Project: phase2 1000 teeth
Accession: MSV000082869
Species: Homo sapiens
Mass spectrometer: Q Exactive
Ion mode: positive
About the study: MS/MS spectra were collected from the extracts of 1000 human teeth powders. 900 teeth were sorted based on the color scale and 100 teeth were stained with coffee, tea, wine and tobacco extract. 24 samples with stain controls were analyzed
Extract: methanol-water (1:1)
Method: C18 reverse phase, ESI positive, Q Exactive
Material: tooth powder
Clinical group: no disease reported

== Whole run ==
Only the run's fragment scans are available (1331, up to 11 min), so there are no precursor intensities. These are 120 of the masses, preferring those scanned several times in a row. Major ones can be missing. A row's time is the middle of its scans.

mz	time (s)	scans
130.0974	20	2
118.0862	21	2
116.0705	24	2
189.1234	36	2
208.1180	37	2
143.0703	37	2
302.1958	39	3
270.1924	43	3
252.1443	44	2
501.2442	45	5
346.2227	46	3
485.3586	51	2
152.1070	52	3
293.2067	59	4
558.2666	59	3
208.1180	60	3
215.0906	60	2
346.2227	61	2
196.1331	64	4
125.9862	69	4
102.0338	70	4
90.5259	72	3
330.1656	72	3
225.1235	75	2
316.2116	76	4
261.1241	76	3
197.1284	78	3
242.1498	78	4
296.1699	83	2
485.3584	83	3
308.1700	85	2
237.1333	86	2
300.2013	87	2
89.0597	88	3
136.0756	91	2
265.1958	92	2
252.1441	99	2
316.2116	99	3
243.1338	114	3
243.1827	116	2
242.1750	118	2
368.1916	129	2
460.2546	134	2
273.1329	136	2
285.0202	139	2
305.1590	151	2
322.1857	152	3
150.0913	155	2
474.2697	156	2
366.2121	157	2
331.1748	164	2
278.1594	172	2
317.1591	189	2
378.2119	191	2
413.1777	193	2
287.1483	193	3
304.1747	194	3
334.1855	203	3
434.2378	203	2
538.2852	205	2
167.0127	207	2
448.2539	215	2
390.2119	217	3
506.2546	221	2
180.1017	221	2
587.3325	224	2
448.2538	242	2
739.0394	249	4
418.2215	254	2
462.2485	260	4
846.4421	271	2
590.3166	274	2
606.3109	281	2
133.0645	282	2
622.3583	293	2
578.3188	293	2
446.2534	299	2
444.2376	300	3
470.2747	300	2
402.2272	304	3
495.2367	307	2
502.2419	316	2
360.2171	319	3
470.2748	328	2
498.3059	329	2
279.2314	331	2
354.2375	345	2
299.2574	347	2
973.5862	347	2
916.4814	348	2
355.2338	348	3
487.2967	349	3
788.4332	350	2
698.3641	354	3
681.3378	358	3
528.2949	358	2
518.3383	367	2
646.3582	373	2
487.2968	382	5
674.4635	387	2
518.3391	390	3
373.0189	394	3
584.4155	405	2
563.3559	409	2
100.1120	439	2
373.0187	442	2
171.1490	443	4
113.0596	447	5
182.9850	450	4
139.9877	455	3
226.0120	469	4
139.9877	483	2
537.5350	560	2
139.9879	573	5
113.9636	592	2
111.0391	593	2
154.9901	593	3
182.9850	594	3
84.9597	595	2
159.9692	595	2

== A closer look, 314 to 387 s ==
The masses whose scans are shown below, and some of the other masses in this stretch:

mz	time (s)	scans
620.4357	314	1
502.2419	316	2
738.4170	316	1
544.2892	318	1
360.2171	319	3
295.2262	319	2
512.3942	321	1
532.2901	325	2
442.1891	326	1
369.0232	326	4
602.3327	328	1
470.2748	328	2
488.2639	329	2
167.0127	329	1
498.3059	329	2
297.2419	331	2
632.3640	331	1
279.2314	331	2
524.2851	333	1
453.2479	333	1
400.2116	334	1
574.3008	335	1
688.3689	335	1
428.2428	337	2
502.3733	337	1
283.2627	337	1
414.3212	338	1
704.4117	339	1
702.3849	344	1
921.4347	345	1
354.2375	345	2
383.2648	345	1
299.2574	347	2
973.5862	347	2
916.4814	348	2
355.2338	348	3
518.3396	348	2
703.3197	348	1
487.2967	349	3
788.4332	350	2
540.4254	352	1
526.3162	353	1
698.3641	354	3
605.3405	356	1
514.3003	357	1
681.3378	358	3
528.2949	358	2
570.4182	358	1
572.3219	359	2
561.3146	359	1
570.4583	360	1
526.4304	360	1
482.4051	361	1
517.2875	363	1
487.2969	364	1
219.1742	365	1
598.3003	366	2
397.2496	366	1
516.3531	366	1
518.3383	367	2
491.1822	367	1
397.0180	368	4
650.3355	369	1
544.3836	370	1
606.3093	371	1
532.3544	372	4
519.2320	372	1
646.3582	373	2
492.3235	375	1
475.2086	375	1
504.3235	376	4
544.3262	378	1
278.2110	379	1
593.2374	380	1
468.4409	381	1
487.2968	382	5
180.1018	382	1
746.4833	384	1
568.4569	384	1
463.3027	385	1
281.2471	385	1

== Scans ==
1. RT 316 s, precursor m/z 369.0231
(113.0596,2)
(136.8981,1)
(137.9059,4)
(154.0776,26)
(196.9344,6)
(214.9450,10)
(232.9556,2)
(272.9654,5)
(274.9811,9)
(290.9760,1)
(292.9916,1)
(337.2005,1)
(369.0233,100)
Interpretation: Likely inorganic or metal-containing ion. Estimated probability 0.80.

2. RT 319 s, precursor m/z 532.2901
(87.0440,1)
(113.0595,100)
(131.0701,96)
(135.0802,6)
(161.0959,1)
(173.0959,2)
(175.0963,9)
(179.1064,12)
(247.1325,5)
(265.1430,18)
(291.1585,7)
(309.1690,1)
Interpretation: C29H42NO8+; most likely C29H38O8 as [M+NH4]+. No structure assigned. Estimated probability 0.94. Likely class: Benzene and substituted derivatives.
Peak formulas, by exact mass:
- 113.0595 C6H9O2+
- 131.0701 C6H11O3+
- 135.0802 C9H11O+
- 175.0963 C8H15O4+
- 179.1064 C11H15O2+
- 247.1325 C15H19O3+
- 265.1430 C15H21O4+
- 291.1585 C17H23O4+

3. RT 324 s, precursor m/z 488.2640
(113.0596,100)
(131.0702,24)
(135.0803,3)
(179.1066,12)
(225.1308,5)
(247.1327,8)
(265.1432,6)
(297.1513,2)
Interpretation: C27H38NO7+; most likely C27H34O7 as [M+NH4]+. No structure assigned. Estimated probability 0.98. Likely class: Benzene and substituted derivatives.
Peak formulas, by exact mass:
- 113.0596 C6H9O2+
- 131.0702 C6H11O3+
- 179.1066 C11H15O2+
- 247.1327 C15H19O3+
- 265.1432 C15H21O4+

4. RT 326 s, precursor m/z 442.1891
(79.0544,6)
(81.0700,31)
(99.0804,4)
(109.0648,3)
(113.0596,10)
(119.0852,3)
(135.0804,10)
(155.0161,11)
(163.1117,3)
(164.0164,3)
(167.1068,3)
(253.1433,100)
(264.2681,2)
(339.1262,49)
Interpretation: C21H32NO7S+; most likely C21H28O7S as [M+NH4]+. No structure assigned. Estimated probability 0.98. Likely class: Benzene and substituted derivatives.
Chance of each structure for C21H28O7S [M+NH4]+:
- C=C(C)C(=O)OCC(CC)(COC(=O)C(=C)C)COS(=O)(=O)c1ccc(C)cc1 (in silico), p=0.15
- other, p=0.85
Peak formulas, by exact mass:
- 79.0544 C6H7+
- 81.0700 C6H9+
- 113.0596 C6H9O2+
- 135.0804 C9H11O+
- 155.0161 C7H7O2S+
- 253.1433 C14H21O4+ (loss of C7H11NO3S)
- 339.1262 C17H23O5S+ (loss of C4H9NO2)

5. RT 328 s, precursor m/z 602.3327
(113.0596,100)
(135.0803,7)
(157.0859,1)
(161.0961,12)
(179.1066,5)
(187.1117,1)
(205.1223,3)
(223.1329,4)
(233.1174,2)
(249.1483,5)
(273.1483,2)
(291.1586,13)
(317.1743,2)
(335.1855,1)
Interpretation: Tentatively C=C(C)C(=O)OCCOCCOCCOc1ccc(C(C)(C)c2ccc(OCCOCCOC(=O)C(=C)C)cc2)cc1 (C33H44O9, [M+NH4]+). Estimated probability 0.68. Likely class: Benzene and substituted derivatives.
Chance of each structure for C33H44O9 [M+NH4]+:
- C=C(C)C(=O)OCCOCCOCCOc1ccc(C(C)(C)c2ccc(OCCOCCOC(=O)C(=C)C)cc2)cc1, p=0.68
- other, p=0.32
Peak formulas, by exact mass:
- 113.0596 C6H9O2+
- 135.0803 C9H11O+
- 161.0961 C11H13O+
- 179.1066 C11H15O2+
- 249.1483 C15H21O3+
- 291.1586 C17H23O4+

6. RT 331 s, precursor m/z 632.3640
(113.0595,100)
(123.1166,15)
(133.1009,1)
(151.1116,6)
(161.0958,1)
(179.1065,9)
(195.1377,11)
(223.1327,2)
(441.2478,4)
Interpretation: C31H54NO12+; most likely C31H50O12 as [M+NH4]+. No structure assigned. Estimated probability 0.97. Likely class: Carboxylic acids and derivatives.
Peak formulas, by exact mass:
- 113.0595 C6H9O2+
- 123.1166 C9H15+
- 151.1116 C10H15O+
- 179.1065 C11H15O2+
- 195.1377 C12H19O2+

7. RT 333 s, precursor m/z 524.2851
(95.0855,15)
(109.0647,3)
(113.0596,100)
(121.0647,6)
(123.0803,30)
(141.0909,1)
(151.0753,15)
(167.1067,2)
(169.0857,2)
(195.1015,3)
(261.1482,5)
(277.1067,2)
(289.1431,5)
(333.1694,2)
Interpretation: Candidate ion formulas, none certain: C27H42NO9+ 0.89. Assuming C27H42NO9+: assigned product ions: 289.1431 C17H21O4+, 261.1482 C16H21O3+, 151.0753 C9H11O2+, 123.0803 C8H11O+, 121.0647 C8H9O+, 113.0596 C6H9O2+, 95.0855 C7H11+.

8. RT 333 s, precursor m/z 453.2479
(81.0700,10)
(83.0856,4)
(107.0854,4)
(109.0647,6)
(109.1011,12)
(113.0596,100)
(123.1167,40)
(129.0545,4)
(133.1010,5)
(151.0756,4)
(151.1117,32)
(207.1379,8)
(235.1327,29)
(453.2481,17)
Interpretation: Ion formula C24H37O8+; adduct and structure open. Estimated probability 0.95.
Peak formulas, by exact mass:
- 81.0700 C6H9+
- 109.0647 C7H9O+
- 109.1011 C8H13+
- 113.0596 C6H9O2+
- 123.1167 C9H15+
- 129.0545 C6H9O3+
- 133.1010 C10H13+
- 151.1117 C10H15O+
- 207.1379 C13H19O2+
- 235.1327 C14H19O3+
- 453.2481 C24H37O8+ precursor

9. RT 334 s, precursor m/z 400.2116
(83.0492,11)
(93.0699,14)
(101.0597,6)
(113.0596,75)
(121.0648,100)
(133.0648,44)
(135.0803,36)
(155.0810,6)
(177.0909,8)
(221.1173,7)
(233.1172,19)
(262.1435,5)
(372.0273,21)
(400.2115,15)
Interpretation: Tentative composition C23H30NO5+. Estimated probability 0.67.
Peak formulas, by exact mass:
- 83.0492 C5H7O+
- 93.0699 C7H9+
- 101.0597 C5H9O2+
- 113.0596 C6H9O2+
- 121.0648 C8H9O+
- 133.0648 C9H9O+
- 135.0803 C9H11O+
- 177.0909 C11H13O2+
- 221.1173 C13H17O3+ (loss of C10H13NO2)
- 233.1172 C14H17O3+ (loss of C9H13NO2)
- 262.1435 C15H20NO3+ (loss of C8H10O2)
- 400.2115 C23H30NO5+ precursor

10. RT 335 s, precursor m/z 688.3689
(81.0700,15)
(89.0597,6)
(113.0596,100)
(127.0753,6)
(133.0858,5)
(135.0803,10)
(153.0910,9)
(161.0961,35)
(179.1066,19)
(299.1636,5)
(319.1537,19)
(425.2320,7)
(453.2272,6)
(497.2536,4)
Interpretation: Tentative composition C35H55NNaO11+. Another ion of the same compound would help confirm this. Estimated probability 0.51.
Peak formulas, by exact mass:
- 81.0700 C6H9+
- 89.0597 C4H9O2+
- 113.0596 C6H9O2+
- 127.0753 C7H11O2+
- 133.0858 C6H13O3+
- 135.0803 C9H11O+
- 153.0910 C9H13O2+
- 161.0961 C11H13O+
- 179.1066 C11H15O2+
- 299.1636 C19H23O3+
- 319.1537 C18H23O5+
- 425.2320 C26H33O5+

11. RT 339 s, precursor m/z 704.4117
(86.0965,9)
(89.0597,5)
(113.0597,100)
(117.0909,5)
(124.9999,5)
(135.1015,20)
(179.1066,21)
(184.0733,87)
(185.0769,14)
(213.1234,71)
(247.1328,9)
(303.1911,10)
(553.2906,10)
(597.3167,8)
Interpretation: Low-mass fragments fit 135.1015 C6H15O3+, 113.0597 C6H9O2+, 86.0965 C5H12N+.

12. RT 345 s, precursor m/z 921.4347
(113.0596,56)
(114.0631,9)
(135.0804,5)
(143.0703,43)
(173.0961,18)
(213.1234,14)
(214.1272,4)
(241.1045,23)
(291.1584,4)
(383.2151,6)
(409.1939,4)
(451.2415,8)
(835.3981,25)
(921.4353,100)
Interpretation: Low-mass fragments fit 143.0703 C7H11O3+, 135.0804 C9H11O+, 113.0596 C6H9O2+.

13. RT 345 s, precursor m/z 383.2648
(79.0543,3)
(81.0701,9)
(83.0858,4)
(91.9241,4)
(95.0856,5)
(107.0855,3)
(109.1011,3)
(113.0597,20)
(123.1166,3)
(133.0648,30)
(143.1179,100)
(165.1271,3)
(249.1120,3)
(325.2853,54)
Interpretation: Low-mass fragments fit 143.1179 C7H15N2O+, 113.0597 C6H9O2+, 81.0701 C6H9+.

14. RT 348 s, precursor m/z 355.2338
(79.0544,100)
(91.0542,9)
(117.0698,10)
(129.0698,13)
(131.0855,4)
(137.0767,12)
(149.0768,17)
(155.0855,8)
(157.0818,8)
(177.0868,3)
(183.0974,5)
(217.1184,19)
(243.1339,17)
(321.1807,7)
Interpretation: Low-mass fragments fit 155.0855 C12H11+, 129.0698 C10H9+, 117.0698 C9H9+, 91.0542 C7H7+, 79.0544 C6H7+. Candidate ion formulas, none certain: C17H31N4O4+ 0.20.

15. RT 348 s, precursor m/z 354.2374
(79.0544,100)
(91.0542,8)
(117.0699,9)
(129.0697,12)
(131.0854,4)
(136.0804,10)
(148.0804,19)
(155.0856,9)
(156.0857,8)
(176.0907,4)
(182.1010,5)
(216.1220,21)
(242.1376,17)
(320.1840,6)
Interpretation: Low-mass fragments fit 129.0697 C10H9+, 117.0699 C9H9+, 91.0542 C7H7+, 79.0544 C6H7+. Candidate ion formulas, none certain: C18H32N3O4+ 0.08.

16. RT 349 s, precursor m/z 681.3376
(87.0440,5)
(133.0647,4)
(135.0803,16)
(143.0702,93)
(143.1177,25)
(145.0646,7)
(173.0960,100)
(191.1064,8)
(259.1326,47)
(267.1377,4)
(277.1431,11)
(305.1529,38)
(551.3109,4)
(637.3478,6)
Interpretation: Low-mass fragments fit 143.1177 C7H15N2O+, 143.0702 C7H11O3+, 135.0803 C9H11O+. Candidate ion formulas, none certain: C37H49N2O10+ 0.19.

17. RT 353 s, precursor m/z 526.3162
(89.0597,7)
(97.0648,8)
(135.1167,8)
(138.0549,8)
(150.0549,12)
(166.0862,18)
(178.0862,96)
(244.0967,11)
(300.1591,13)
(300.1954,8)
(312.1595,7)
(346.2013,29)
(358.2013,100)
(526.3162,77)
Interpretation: Tentative composition C31H44NO6+. Estimated probability 0.79.
Peak formulas, by exact mass:
- 97.0648 C6H9O+
- 135.1167 C10H15+
- 138.0549 C7H8NO2+
- 150.0549 C8H8NO2+
- 166.0862 C9H12NO2+
- 178.0862 C10H12NO2+
- 244.0967 C14H14NO3+
- 300.1591 C18H22NO3+
- 300.1954 C19H26NO2+
- 312.1595 C19H22NO3+
- 346.2013 C20H28NO4+ (loss of C11H16O2)
- 358.2013 C21H28NO4+ (loss of C10H16O2)
- 526.3162 C31H44NO6+ precursor

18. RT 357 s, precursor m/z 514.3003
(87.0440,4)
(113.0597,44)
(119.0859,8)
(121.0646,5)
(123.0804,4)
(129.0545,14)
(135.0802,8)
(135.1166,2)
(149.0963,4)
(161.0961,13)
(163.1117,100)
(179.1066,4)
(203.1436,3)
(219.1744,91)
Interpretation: C26H44NO9+; most likely C26H40O9 as [M+NH4]+. No structure assigned. Estimated probability 0.79.
Peak formulas, by exact mass:
- 87.0440 C4H7O2+
- 113.0597 C6H9O2+
- 119.0859 C9H11+
- 121.0646 C8H9O+
- 129.0545 C6H9O3+
- 135.0802 C9H11O+
- 161.0961 C11H13O+
- 163.1117 C11H15O+
- 179.1066 C11H15O2+
- 219.1744 C15H23O+

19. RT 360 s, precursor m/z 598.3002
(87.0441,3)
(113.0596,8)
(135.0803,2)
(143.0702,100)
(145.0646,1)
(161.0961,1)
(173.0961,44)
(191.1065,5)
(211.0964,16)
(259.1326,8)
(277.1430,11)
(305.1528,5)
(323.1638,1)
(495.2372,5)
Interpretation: Tentatively C=C(C)C(=O)OCC(O)COc1ccc(C(C)(C)c2ccc(OCC(COC(=O)C(=C)C)OC(=O)C(=C)C)cc2)cc1 (C33H40O9, [M+NH4]+). Estimated probability 0.70. Likely class: Benzene and substituted derivatives.
Chance of each structure for C33H40O9 [M+NH4]+:
- C=C(C)C(=O)OCC(O)COc1ccc(C(C)(C)c2ccc(OCC(COC(=O)C(=C)C)OC(=O)C(=C)C)cc2)cc1, p=0.70
- C=C(C)OC(=O)CC(O)COc1ccc(C(C)(C)c2ccc(OCC(COC(=O)C(=C)C)OC(=O)C(=C)C)cc2)cc1, p=0.05
- other, p=0.25
Peak formulas, by exact mass:
- 113.0596 C6H9O2+
- 143.0702 C7H11O3+
- 173.0961 C12H13O+
- 191.1065 C12H15O2+
- 211.0964 C11H15O4+
- 259.1326 C16H19O3+
- 277.1430 C16H21O4+
- 305.1528 C21H21O2+
- 495.2372 C29H35O7+ (loss of C4H9NO2)

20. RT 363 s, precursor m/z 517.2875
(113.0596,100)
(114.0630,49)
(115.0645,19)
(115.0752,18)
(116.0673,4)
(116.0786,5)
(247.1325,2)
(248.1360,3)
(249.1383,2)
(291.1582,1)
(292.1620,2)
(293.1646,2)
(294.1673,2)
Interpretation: Low-mass fragments fit 115.0752 C6H11O2+, 113.0596 C6H9O2+.

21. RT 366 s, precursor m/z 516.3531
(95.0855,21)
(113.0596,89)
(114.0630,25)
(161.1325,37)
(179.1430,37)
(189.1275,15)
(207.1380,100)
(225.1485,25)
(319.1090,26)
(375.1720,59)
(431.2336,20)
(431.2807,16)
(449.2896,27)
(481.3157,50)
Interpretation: Precursor loses H2O + NH3 to 481.3157. Low-mass fragments fit 161.1325 C12H17+, 113.0596 C6H9O2+, 95.0855 C7H11+.

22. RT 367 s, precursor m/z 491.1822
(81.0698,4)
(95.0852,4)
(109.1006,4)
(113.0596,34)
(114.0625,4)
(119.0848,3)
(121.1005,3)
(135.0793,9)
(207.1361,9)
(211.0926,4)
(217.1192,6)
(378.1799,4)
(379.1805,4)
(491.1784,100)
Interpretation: Low-mass fragments fit 121.1005 C9H13+, 119.0848 C9H11+, 113.0596 C6H9O2+, 109.1006 C8H13+, 95.0852 C7H11+, 81.0698 C6H9+.

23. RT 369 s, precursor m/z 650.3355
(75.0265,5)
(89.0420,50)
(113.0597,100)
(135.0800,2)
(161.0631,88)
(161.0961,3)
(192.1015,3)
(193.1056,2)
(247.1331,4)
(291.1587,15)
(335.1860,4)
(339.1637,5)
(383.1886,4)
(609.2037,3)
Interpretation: Candidate ion formulas, none certain: C34H52NO9S+ 0.55. Assuming C34H52NO9S+: peaks explained: 383.1886 C20H31O5S+, 291.1587 C17H23O4+, 247.1331 C15H19O3+, 161.0631 C7H13O2S+, 113.0597 C6H9O2+, 89.0420 C4H9S+, 75.0265 C3H7S+.

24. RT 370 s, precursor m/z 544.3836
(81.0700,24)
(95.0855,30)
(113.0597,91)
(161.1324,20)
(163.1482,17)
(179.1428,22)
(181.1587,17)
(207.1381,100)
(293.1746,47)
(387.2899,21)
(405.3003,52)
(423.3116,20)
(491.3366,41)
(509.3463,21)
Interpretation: Tentative composition C29H54NO8+. Estimated probability 0.62.
Peak formulas, by exact mass:
- 81.0700 C6H9+
- 95.0855 C7H11+
- 113.0597 C6H9O2+
- 161.1324 C12H17+
- 163.1482 C12H19+
- 179.1428 C12H19O+
- 181.1587 C12H21O+
- 207.1381 C13H19O2+
- 293.1746 C17H25O4+
- 423.3116 C25H43O5+ (loss of C4H11NO3)
- 491.3366 C29H47O6+ (loss of 2 H2O + NH3)
- 509.3463 C29H49O7+ (loss of H2O + NH3)

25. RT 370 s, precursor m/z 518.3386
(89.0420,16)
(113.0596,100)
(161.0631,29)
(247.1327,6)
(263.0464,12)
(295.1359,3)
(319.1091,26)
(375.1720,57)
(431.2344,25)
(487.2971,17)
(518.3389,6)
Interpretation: Precursor loses CH5N to 487.2971. Low-mass fragments fit 113.0596 C6H9O2+.

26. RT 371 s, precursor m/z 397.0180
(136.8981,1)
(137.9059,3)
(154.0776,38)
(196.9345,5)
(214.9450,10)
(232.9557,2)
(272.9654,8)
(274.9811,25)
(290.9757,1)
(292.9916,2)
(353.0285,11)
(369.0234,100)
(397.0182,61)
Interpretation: Precursor loses CO to 369.0234, CO2 to 353.0285. Candidate ion formulas, none certain: C19H14BrN2O3+ 0.32.

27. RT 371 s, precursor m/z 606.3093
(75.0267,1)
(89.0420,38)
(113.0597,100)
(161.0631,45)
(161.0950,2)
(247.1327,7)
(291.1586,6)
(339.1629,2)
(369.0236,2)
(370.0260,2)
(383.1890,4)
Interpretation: Low-mass fragments fit 113.0597 C6H9O2+. Candidate ion formulas, none certain: C32H48NO8S+ 0.13.

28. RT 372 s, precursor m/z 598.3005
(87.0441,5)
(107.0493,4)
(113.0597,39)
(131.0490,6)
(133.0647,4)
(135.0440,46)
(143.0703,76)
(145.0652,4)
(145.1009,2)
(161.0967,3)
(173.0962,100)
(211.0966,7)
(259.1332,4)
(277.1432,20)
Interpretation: Tentatively C=C(C)C(=O)OCC(O)COc1ccc(C(C)(C)c2ccc(OCC(COC(=O)C(=C)C)OC(=O)C(=C)C)cc2)cc1 (C33H40O9, [M+NH4]+). Estimated probability 0.66. Likely class: Benzene and substituted derivatives.
Chance of each structure for C33H40O9 [M+NH4]+:
- C=C(C)C(=O)OCC(O)COc1ccc(C(C)(C)c2ccc(OCC(COC(=O)C(=C)C)OC(=O)C(=C)C)cc2)cc1, p=0.66
- C=C(C)OC(=O)CC(O)COc1ccc(C(C)(C)c2ccc(OCC(COC(=O)C(=C)C)OC(=O)C(=C)C)cc2)cc1, p=0.05
- other, p=0.29
Peak formulas, by exact mass:
- 87.0441 C4H7O2+
- 113.0597 C6H9O2+
- 131.0490 C9H7O+
- 133.0647 C9H9O+
- 135.0440 C8H7O2+
- 143.0703 C7H11O3+
- 145.0652 C10H9O+
- 173.0962 C12H13O+
- 211.0966 C11H15O4+
- 277.1432 C16H21O4+

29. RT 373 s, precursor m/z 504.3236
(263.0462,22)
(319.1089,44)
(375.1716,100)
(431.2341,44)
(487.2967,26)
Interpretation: Tentatively CC(C)(C)c1cc2c(c(C(C)(C)C)c1)OP(=O)(O)Oc1c(cc(C(C)(C)C)cc1C(C)(C)C)C2 (C29H43O4P, [M+NH4]+). Estimated probability 0.63.
Chance of each structure for C29H43O4P [M+NH4]+:
- CC(C)(C)c1cc2c(c(C(C)(C)C)c1)OP(=O)(O)Oc1c(cc(C(C)(C)C)cc1C(C)(C)C)C2, p=0.63
- other, p=0.37
Peak formulas, by exact mass:
- 263.0462 C13H12O4P+
- 319.1089 C17H20O4P+ (loss of C12H27N)
- 375.1716 C21H28O4P+ (loss of C8H19N)
- 431.2341 C25H36O4P+ (loss of C4H11N)
- 487.2967 C29H44O4P+ (loss of NH3)

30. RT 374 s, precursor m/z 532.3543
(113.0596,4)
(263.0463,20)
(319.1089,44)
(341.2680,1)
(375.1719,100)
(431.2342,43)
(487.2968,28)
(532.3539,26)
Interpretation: Precursor loses C2H7N to 487.2968. Candidate ion formulas, none certain: C31H51NO4P+ 0.43.

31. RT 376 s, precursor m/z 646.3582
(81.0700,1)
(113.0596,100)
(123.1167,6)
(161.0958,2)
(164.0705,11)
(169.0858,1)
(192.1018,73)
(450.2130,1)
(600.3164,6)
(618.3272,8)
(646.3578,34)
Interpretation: Ion formula C35H52NO10+; adduct and structure open. Estimated probability 0.97. Likely class: Benzene and substituted derivatives. A better scan would help confirm this.
Peak formulas, by exact mass:
- 113.0596 C6H9O2+
- 123.1167 C9H15+
- 164.0705 C9H10NO2+
- 192.1018 C11H14NO2+
- 600.3164 C33H46NO9+ (loss of C2H6O)
- 618.3272 C33H48NO10+ (loss of C2H4)
- 646.3578 C35H52NO10+ precursor

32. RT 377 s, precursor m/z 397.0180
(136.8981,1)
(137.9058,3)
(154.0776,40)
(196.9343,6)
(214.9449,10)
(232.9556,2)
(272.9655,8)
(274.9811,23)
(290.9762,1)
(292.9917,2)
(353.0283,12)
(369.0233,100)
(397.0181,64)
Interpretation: Precursor loses CO to 369.0233, CO2 to 353.0283. Candidate ion formulas, none certain: C19H14BrN2O3+ 0.32.

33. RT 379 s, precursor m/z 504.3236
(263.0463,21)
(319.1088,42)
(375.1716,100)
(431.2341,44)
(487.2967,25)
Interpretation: Tentatively CC(C)(C)c1cc2c(c(C(C)(C)C)c1)OP(=O)(O)Oc1c(cc(C(C)(C)C)cc1C(C)(C)C)C2 (C29H43O4P, [M+NH4]+). Estimated probability 0.63.
Chance of each structure for C29H43O4P [M+NH4]+:
- CC(C)(C)c1cc2c(c(C(C)(C)C)c1)OP(=O)(O)Oc1c(cc(C(C)(C)C)cc1C(C)(C)C)C2, p=0.63
- other, p=0.37
Peak formulas, by exact mass:
- 263.0463 C13H12O4P+
- 319.1088 C17H20O4P+ (loss of C12H27N)
- 375.1716 C21H28O4P+ (loss of C8H19N)
- 431.2341 C25H36O4P+ (loss of C4H11N)
- 487.2967 C29H44O4P+ (loss of NH3)

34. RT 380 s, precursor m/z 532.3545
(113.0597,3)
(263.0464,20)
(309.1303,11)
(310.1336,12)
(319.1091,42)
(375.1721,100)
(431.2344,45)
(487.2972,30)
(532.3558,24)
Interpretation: Precursor loses C2H7N to 487.2972. Candidate ion formulas, none certain: C31H51NO4P+ 0.30.

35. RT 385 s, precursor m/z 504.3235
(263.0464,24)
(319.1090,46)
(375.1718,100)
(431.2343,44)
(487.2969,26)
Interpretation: Tentatively CC(C)(C)c1cc2c(c(C(C)(C)C)c1)OP(=O)(O)Oc1c(cc(C(C)(C)C)cc1C(C)(C)C)C2 (C29H43O4P, [M+NH4]+). Estimated probability 0.63.
Chance of each structure for C29H43O4P [M+NH4]+:
- CC(C)(C)c1cc2c(c(C(C)(C)C)c1)OP(=O)(O)Oc1c(cc(C(C)(C)C)cc1C(C)(C)C)C2, p=0.63
- other, p=0.37
Peak formulas, by exact mass:
- 263.0464 C13H12O4P+
- 319.1090 C17H20O4P+ (loss of C12H27N)
- 375.1718 C21H28O4P+ (loss of C8H19N)
- 431.2343 C25H36O4P+ (loss of C4H11N)
- 487.2969 C29H44O4P+ (loss of NH3)

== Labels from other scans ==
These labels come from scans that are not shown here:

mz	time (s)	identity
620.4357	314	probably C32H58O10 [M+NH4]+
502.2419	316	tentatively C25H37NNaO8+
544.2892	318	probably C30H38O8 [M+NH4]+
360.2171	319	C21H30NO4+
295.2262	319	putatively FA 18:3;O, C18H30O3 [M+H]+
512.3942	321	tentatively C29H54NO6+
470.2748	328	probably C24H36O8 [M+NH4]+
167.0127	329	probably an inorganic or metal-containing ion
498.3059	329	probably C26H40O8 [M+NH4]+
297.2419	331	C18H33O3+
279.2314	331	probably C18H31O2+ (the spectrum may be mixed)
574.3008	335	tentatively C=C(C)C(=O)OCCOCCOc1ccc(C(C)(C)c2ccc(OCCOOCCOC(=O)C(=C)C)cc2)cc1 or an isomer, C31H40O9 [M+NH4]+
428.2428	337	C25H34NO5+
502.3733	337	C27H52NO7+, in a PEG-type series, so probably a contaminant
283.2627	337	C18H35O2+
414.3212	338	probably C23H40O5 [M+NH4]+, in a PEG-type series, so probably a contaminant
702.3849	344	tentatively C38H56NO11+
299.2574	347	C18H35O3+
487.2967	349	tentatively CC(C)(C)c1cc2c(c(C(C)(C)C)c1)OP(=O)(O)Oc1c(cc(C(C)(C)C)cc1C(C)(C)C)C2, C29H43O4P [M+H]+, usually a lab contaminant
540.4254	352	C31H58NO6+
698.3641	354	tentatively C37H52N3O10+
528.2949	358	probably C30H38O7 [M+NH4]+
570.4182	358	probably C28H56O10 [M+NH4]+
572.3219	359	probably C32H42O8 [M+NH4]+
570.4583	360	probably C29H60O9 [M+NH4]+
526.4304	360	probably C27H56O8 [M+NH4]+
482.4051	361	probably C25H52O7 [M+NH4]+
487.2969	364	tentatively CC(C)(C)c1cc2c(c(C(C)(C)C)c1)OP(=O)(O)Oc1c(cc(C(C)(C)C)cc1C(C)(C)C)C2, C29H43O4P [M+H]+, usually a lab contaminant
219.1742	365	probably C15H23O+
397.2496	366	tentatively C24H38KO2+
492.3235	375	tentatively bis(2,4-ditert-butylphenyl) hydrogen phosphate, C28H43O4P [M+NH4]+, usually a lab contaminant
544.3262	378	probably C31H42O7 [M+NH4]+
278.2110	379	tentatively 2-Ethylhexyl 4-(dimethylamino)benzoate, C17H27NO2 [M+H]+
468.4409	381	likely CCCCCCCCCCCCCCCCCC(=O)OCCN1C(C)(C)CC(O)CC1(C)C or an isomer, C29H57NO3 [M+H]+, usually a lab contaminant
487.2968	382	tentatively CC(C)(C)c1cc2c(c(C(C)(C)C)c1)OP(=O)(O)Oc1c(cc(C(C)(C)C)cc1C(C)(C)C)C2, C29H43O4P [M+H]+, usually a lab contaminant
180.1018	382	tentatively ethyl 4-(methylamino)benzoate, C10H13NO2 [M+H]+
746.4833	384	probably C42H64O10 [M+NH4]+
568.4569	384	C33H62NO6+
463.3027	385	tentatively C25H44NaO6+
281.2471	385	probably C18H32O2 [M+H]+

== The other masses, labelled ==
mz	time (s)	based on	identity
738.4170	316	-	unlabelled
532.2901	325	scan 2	probably C29H38O8 [M+NH4]+
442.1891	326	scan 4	probably C21H28O7S [M+NH4]+
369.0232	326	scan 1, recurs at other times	probably an inorganic or metal-containing ion (perhaps background, or a peak's tail)
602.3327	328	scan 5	tentatively C=C(C)C(=O)OCCOCCOCCOc1ccc(C(C)(C)c2ccc(OCCOCCOC(=O)C(=C)C)cc2)cc1, C33H44O9 [M+NH4]+, usually a lab contaminant
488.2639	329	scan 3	probably C27H34O7 [M+NH4]+
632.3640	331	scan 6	probably C31H50O12 [M+NH4]+
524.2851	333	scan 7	unlabelled
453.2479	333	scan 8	C24H37O8+
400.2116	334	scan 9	tentatively C23H30NO5+
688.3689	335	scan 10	tentatively C35H55NNaO11+
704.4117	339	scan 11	unlabelled
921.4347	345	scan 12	unlabelled
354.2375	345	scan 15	unlabelled
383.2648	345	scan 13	unlabelled
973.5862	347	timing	probably [2M+H]+ of the molecule that gives 487.2967 (C29H43O4P), usually a lab contaminant
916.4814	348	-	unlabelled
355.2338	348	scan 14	unlabelled
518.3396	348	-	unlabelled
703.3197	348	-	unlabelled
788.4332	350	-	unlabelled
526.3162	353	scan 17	tentatively C31H44NO6+
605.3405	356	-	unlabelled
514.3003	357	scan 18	probably C26H40O9 [M+NH4]+
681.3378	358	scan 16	unlabelled
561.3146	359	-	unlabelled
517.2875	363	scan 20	unlabelled
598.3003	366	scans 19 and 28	tentatively C=C(C)C(=O)OCC(O)COc1ccc(C(C)(C)c2ccc(OCC(COC(=O)C(=C)C)OC(=O)C(=C)C)cc2)cc1, C33H40O9 [M+NH4]+
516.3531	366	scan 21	unlabelled
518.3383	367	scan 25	unlabelled
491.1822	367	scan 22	unlabelled
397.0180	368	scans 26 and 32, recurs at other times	unlabelled (perhaps background, or a peak's tail)
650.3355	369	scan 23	unlabelled
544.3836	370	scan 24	tentatively C29H54NO8+
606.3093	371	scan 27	unlabelled
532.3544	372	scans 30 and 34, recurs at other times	unlabelled (perhaps background, or a peak's tail)
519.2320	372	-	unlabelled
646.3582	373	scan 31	probably C35H52NO10+
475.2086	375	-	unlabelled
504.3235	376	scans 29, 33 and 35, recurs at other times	tentatively CC(C)(C)c1cc2c(c(C(C)(C)C)c1)OP(=O)(O)Oc1c(cc(C(C)(C)C)cc1C(C)(C)C)C2, C29H43O4P [M+NH4]+, usually a lab contaminant (perhaps background, or a peak's tail)
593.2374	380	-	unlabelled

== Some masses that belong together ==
- At 349 s, 2 masses probably come from one molecule, tentatively CC(C)(C)c1cc2c(c(C(C)(C)C)c1)OP(=O)(O)Oc1c(cc(C(C)(C)C)cc1C(C)(C)C)C2 (C29H43O4P), usually a lab contaminant: 487.2967 [M+H]+ and 973.5862 [2M+H]+.